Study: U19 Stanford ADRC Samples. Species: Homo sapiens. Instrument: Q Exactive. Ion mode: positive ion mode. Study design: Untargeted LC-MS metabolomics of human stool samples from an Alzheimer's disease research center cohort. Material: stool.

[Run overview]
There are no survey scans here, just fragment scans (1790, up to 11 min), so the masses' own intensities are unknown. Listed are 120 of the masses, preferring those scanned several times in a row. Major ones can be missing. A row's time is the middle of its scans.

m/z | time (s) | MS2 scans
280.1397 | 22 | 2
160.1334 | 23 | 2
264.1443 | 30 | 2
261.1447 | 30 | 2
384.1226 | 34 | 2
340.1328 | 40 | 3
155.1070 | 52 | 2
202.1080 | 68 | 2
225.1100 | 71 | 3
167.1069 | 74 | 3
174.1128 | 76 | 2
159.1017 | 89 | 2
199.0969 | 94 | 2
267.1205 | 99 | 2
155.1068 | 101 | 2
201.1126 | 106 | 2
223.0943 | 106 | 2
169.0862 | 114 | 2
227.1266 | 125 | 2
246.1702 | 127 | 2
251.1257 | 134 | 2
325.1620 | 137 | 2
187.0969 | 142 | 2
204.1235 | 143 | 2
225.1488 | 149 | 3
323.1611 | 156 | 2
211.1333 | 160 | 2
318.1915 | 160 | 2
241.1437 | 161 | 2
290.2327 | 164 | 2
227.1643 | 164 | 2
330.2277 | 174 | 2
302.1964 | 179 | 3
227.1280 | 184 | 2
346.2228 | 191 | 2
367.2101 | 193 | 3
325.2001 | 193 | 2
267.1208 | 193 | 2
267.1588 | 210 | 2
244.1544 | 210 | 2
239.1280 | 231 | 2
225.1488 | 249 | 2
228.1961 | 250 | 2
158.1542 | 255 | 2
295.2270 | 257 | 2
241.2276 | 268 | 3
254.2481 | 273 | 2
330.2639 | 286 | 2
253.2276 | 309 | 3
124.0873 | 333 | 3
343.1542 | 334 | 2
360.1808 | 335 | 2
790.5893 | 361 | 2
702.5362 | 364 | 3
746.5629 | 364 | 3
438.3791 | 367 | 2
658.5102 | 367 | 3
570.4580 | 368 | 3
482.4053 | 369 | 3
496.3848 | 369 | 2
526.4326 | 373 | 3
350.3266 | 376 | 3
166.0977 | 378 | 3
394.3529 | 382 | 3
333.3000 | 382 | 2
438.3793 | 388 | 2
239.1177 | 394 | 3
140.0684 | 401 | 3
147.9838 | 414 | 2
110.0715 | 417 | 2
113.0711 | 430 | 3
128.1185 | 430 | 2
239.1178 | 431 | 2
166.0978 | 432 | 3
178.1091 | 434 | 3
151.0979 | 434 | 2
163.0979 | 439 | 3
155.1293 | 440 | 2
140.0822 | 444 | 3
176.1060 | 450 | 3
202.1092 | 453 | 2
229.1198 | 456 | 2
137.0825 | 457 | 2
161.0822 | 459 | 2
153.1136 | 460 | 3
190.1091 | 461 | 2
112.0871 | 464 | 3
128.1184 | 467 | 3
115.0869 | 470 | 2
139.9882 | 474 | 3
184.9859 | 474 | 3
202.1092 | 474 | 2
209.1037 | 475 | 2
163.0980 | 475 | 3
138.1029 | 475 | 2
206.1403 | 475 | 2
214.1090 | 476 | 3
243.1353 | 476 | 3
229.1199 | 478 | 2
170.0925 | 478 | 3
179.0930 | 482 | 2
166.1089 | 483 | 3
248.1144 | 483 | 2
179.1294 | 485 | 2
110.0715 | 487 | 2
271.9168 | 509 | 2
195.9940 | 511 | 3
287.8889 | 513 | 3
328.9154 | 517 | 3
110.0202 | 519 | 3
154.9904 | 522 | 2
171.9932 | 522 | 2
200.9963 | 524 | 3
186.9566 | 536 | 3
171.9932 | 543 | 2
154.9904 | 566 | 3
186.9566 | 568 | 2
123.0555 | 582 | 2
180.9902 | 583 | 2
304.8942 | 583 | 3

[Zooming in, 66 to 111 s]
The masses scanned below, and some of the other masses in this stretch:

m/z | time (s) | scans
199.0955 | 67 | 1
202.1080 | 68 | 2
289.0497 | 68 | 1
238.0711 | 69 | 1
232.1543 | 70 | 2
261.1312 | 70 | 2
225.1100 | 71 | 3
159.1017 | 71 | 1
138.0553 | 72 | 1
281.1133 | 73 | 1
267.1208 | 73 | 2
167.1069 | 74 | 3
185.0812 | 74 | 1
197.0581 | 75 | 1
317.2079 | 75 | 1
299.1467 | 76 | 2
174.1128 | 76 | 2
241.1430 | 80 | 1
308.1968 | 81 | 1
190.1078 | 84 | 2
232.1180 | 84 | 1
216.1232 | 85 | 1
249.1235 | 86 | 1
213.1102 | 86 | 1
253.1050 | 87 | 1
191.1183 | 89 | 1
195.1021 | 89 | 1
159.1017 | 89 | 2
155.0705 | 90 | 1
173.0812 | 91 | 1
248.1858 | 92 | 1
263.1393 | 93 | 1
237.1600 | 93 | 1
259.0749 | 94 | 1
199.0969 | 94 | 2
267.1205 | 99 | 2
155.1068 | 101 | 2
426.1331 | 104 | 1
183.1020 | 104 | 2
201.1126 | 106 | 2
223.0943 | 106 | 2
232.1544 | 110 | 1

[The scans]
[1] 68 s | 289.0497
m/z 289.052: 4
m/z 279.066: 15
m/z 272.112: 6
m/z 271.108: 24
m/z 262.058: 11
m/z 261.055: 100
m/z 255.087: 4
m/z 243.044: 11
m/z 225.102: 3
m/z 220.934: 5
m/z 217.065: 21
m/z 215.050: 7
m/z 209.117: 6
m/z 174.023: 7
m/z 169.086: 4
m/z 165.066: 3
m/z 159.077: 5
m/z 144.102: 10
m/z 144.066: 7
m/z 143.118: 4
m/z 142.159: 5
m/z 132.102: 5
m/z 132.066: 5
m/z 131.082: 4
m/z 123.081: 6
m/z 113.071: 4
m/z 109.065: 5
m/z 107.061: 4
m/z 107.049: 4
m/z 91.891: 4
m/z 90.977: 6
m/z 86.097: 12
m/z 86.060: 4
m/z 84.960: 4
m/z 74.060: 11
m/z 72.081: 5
Precursor loses CO to 261.055, CH2O2 to 243.044. Small ions: 159.077 C6H11N2O3+, 144.066 C6H10NO3+, 123.081 C8H11O+, 86.097 C5H12N+, 74.060 C3H8NO+. Ranked ion formulas (unconfirmed): C10H13N2O6S+, score 0.25. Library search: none.

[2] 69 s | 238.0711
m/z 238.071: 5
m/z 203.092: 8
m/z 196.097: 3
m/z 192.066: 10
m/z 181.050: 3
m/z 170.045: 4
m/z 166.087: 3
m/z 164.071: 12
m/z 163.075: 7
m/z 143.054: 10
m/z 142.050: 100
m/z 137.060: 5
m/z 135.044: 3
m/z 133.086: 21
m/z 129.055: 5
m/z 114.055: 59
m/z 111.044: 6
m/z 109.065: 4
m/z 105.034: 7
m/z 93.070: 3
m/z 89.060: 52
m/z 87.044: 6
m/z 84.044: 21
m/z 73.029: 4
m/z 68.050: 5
Fragments: 142.050 C6H8NO3+, 114.055 C5H8NO2+, 84.044 C4H6NO+. C11H12NO5+; most likely C11H11NO5 as [M+H]+. No structure assigned. Class: Carboxylic acids and derivatives.
Chance of each structure for C11H11NO5 [M+H]+: O=C(CN1C(=O)CCC1C(=O)O)c1ccco1 0.43 | not listed 0.57

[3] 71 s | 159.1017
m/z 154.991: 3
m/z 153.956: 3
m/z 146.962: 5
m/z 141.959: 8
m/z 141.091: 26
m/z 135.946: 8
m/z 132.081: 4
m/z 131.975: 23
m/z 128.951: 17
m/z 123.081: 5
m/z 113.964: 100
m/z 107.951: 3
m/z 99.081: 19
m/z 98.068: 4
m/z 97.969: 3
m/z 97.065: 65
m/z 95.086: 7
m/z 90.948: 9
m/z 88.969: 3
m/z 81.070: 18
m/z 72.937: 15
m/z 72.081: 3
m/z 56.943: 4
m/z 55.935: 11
Precursor loses H2O to 141.091, C2H4O2 to 99.081. Assigned product ions: 141.091 C8H13O2+, 97.065 C6H9O+. C8H15O3+; most likely C8H14O3 as [M+H]+. No structure assigned. Much of the strong signal is not assigned to this ion.

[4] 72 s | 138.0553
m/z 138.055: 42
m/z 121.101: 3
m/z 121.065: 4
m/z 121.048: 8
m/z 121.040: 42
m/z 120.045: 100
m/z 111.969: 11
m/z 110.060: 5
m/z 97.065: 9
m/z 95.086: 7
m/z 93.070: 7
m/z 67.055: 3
Ion formula C7H8NO2+; adduct and structure open.

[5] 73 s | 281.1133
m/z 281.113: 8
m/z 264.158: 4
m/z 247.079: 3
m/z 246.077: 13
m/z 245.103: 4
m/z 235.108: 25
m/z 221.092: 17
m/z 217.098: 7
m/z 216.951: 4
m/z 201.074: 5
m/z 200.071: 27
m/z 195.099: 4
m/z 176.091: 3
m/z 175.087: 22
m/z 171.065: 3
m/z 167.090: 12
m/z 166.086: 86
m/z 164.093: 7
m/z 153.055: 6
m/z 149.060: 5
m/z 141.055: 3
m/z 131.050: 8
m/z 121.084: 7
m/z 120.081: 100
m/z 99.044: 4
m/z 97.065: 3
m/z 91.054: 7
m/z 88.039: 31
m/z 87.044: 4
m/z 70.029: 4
Diagnostic: 120.081 phenylalanine immonium. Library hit: Asp-Phe; C13H16N2O5; [M+H]+; NC(CC(=O)O)C(O)=NC(Cc1ccccc1)C(=O)O.

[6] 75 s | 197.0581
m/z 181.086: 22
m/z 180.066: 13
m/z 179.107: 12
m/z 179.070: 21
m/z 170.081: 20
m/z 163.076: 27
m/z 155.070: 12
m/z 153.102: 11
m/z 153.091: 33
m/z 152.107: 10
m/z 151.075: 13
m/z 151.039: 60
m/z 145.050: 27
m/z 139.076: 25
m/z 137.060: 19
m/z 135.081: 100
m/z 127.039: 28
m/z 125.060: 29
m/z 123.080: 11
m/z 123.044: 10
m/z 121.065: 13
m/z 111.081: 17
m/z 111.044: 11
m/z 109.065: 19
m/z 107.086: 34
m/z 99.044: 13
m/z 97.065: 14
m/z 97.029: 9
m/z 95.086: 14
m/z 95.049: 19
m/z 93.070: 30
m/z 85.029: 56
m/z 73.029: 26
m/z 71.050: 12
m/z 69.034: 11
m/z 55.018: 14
Elutes with scan 3, and the two masses fit one molecule, C8H14O3, as [M+H]+ there and [M+K]+ here. Going by this scan only: Small ions: 109.065 C7H9O+, 95.049 C6H7O+, 93.070 C7H9+, 73.029 C3H5O2+, 55.018 C3H3O+. Formula: undetermined. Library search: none.

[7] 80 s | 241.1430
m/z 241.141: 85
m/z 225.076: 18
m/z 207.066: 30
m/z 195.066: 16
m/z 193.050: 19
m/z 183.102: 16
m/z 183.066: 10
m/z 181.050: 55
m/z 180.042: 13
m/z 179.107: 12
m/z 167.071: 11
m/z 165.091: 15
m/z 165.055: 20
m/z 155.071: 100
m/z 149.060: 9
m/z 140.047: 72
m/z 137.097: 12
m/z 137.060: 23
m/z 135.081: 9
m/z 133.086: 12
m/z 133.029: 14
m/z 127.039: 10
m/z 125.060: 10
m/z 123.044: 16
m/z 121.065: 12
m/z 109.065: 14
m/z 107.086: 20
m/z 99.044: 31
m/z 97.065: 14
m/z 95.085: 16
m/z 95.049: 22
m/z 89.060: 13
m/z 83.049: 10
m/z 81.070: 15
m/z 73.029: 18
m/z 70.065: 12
Precursor loses C6H10O4 to 95.085. Small ions: 155.071 C8H11O3+, 137.060 C8H9O2+, 107.086 C8H11+, 99.044 C5H7O2+, 95.049 C6H7O+. Formula: undetermined. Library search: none.

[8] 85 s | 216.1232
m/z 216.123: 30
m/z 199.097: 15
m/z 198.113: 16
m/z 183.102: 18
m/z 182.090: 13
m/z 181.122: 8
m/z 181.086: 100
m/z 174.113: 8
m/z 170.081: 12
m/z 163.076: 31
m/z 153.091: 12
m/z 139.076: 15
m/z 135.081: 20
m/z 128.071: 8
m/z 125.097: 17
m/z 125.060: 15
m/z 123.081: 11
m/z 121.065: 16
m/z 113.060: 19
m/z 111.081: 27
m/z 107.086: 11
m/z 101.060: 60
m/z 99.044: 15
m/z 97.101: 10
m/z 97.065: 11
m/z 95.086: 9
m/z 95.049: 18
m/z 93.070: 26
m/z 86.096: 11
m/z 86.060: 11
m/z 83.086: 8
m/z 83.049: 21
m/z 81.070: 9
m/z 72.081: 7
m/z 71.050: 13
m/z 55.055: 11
Ion formula C10H18NO4+; adduct and structure open.

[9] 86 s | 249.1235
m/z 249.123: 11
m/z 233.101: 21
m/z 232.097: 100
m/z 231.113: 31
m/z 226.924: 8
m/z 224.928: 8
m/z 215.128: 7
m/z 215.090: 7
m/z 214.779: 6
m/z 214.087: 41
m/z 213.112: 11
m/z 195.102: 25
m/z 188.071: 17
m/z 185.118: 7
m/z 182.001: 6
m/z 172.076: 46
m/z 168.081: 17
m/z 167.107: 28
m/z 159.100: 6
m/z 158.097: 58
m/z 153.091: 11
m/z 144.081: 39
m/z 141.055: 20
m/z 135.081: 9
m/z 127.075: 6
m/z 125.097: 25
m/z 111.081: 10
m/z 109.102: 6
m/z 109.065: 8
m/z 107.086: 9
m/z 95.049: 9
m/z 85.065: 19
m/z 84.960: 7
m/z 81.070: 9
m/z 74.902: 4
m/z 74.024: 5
Ion formula C13H17N2O3+; adduct and structure open.

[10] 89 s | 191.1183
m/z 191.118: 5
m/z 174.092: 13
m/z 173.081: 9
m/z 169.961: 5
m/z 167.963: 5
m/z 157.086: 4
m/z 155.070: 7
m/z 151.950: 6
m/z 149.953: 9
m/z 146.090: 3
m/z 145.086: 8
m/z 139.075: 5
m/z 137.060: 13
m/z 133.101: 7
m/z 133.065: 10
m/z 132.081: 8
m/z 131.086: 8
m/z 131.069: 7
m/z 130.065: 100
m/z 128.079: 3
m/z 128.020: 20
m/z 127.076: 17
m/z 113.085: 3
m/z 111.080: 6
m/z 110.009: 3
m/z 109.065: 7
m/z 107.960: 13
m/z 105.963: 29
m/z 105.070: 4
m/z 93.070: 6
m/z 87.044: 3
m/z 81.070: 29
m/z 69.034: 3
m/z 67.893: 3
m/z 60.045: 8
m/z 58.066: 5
Fragment formulas: 130.065 C9H8N+, 81.070 C6H9+. Ion formula C11H15N2O+; adduct and structure open. Class: Indoles and derivatives.

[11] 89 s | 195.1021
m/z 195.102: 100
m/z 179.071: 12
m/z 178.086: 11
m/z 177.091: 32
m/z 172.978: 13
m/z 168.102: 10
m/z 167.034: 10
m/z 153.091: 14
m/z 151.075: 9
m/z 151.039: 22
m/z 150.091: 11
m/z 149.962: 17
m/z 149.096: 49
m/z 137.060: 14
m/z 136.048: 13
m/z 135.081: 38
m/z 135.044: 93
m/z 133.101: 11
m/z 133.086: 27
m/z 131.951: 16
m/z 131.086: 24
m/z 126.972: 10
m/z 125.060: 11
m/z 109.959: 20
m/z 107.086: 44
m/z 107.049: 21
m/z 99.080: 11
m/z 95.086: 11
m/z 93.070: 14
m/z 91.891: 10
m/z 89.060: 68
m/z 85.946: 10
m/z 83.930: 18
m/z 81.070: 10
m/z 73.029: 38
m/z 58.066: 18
Fragments: 177.091 C11H13O2+, 149.096 C10H13O+, 135.081 C9H11O+, 135.044 C8H7O2+, 107.086 C8H11+, 73.029 C3H5O2+. Ion formula C11H15O3+; adduct and structure open.

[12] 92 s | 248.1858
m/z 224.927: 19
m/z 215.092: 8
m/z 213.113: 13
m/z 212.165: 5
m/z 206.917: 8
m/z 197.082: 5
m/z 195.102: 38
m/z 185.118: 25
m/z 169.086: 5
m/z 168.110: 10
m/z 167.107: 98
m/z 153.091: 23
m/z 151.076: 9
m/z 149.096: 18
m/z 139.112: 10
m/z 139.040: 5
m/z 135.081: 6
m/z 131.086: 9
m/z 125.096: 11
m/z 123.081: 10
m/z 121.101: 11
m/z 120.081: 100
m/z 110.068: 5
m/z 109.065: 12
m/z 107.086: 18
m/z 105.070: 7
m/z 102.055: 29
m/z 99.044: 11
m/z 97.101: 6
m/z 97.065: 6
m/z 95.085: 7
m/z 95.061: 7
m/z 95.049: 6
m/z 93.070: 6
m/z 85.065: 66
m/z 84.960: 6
Ion formula C12H26NO4+; adduct and structure open.

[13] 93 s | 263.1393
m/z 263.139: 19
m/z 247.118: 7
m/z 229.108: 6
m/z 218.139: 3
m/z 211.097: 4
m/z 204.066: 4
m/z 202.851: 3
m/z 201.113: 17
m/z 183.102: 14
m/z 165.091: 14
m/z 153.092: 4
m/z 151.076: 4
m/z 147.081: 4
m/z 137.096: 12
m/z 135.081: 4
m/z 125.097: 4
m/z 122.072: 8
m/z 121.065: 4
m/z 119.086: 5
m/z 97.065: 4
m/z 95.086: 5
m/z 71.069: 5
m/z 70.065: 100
C14H19N2O3+; most likely C14H18N2O3 as [M+H]+. No structure assigned.
Chance of each structure for C14H18N2O3 [M+H]+: Prolylyphenylalanine, O=C(O)C(Cc1ccccc1)NC(=O)C1CCCN1 0.21 | not listed 0.79

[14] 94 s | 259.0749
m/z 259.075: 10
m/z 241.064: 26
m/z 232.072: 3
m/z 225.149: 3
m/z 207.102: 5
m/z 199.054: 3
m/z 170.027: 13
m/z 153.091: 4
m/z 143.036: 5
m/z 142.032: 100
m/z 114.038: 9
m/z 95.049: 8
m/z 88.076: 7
Assigned product ions: 241.064 C10H13N2O3S+, 170.027 C7H8NO2S+, 142.032 C6H8NOS+, 114.038 C5H8NS+. C10H15N2O4S+; most likely C10H14N2O4S as [M+H]+. No structure assigned.

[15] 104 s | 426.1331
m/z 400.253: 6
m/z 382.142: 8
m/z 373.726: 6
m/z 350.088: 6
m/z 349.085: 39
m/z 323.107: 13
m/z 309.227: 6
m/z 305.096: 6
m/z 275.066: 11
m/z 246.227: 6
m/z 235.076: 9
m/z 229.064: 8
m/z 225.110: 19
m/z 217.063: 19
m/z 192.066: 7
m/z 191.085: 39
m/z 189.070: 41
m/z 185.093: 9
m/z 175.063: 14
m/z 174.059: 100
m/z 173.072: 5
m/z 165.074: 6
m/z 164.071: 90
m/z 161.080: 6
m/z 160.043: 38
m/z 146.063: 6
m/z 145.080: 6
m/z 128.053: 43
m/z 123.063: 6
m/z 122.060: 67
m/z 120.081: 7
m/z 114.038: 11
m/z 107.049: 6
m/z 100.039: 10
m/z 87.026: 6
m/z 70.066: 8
Assigned ions: 174.059 C7H12NO2S+, 164.071 C9H10NO2+, 128.053 C6H10NS+, 122.060 C7H8NO+. C18H24N3O7S+; most likely C18H23N3O7S as [M+H]+. No structure assigned.
Chance of each structure for C18H23N3O7S [M+H]+: CC(=O)NC(C(=O)NC(C(=O)O)C1NC(C(=O)O)C(C)(C)S1)c1ccc(O)cc1 (in silico) 0.09 | CC(=O)NC(C(=O)NC(C=NC(C(=O)O)C(C)(C)S)C(=O)O)c1ccc(O)cc1 (in silico) 0.04 | not listed 0.87

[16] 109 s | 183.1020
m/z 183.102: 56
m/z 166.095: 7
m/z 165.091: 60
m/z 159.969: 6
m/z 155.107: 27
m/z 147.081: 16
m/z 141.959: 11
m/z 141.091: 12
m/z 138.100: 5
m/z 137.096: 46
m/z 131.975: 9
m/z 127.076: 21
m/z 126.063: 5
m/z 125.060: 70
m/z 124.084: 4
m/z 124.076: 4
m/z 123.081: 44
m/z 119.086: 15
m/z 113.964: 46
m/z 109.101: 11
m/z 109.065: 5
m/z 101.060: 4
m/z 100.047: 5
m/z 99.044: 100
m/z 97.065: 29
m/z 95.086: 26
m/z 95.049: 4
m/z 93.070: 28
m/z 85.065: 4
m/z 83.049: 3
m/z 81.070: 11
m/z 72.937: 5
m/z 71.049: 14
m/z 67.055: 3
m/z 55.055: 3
Ion formula C10H15O3+; adduct and structure open.

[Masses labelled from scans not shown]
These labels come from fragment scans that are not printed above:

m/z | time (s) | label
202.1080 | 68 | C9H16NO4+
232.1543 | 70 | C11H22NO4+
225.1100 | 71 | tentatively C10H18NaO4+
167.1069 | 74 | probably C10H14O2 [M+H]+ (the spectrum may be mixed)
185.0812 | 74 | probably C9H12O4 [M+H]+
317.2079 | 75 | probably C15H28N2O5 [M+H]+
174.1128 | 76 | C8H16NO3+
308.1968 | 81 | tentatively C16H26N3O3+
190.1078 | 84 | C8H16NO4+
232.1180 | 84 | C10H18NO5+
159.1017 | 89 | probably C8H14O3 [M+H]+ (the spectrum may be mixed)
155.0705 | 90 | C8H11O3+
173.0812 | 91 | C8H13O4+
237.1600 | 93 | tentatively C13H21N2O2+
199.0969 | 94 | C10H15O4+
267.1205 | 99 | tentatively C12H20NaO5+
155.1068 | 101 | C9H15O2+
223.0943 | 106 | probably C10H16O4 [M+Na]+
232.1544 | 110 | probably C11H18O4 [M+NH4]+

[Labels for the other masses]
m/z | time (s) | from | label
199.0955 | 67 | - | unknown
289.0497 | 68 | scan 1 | unknown
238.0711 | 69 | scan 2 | probably C11H11NO5 [M+H]+
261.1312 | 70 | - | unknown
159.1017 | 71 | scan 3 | probably C8H14O3 [M+H]+ (the spectrum may be mixed)
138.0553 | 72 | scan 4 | C7H8NO2+
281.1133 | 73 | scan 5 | putatively Asp-Phe, C13H16N2O5 [M+H]+
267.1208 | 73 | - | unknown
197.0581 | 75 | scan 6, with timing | probably [M+K]+ of the molecule that gives 159.1017 (C8H14O3)
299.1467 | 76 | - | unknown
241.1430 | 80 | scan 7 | unknown
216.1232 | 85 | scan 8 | C10H18NO4+
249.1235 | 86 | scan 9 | C13H17N2O3+
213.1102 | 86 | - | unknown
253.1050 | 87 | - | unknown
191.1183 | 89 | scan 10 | C11H15N2O+
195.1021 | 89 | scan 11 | C11H15O3+
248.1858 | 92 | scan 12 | C12H26NO4+
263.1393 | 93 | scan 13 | probably C14H18N2O3 [M+H]+
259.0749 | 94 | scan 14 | probably C10H14N2O4S [M+H]+
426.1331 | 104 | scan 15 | probably C18H23N3O7S [M+H]+
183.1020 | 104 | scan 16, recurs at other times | C10H15O3+ (perhaps background, or a peak's tail)
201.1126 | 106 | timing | probably [M+H]+ of the molecule that gives 223.0943 (C10H16O4)

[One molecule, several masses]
- At 71 s, 2 masses probably come from one molecule, C8H14O3: 159.1017 [M+H]+ and 197.0581 [M+K]+.
- At 106 s, 2 masses probably come from one molecule, C10H16O4: 223.0943 [M+Na]+ and 201.1126 [M+H]+.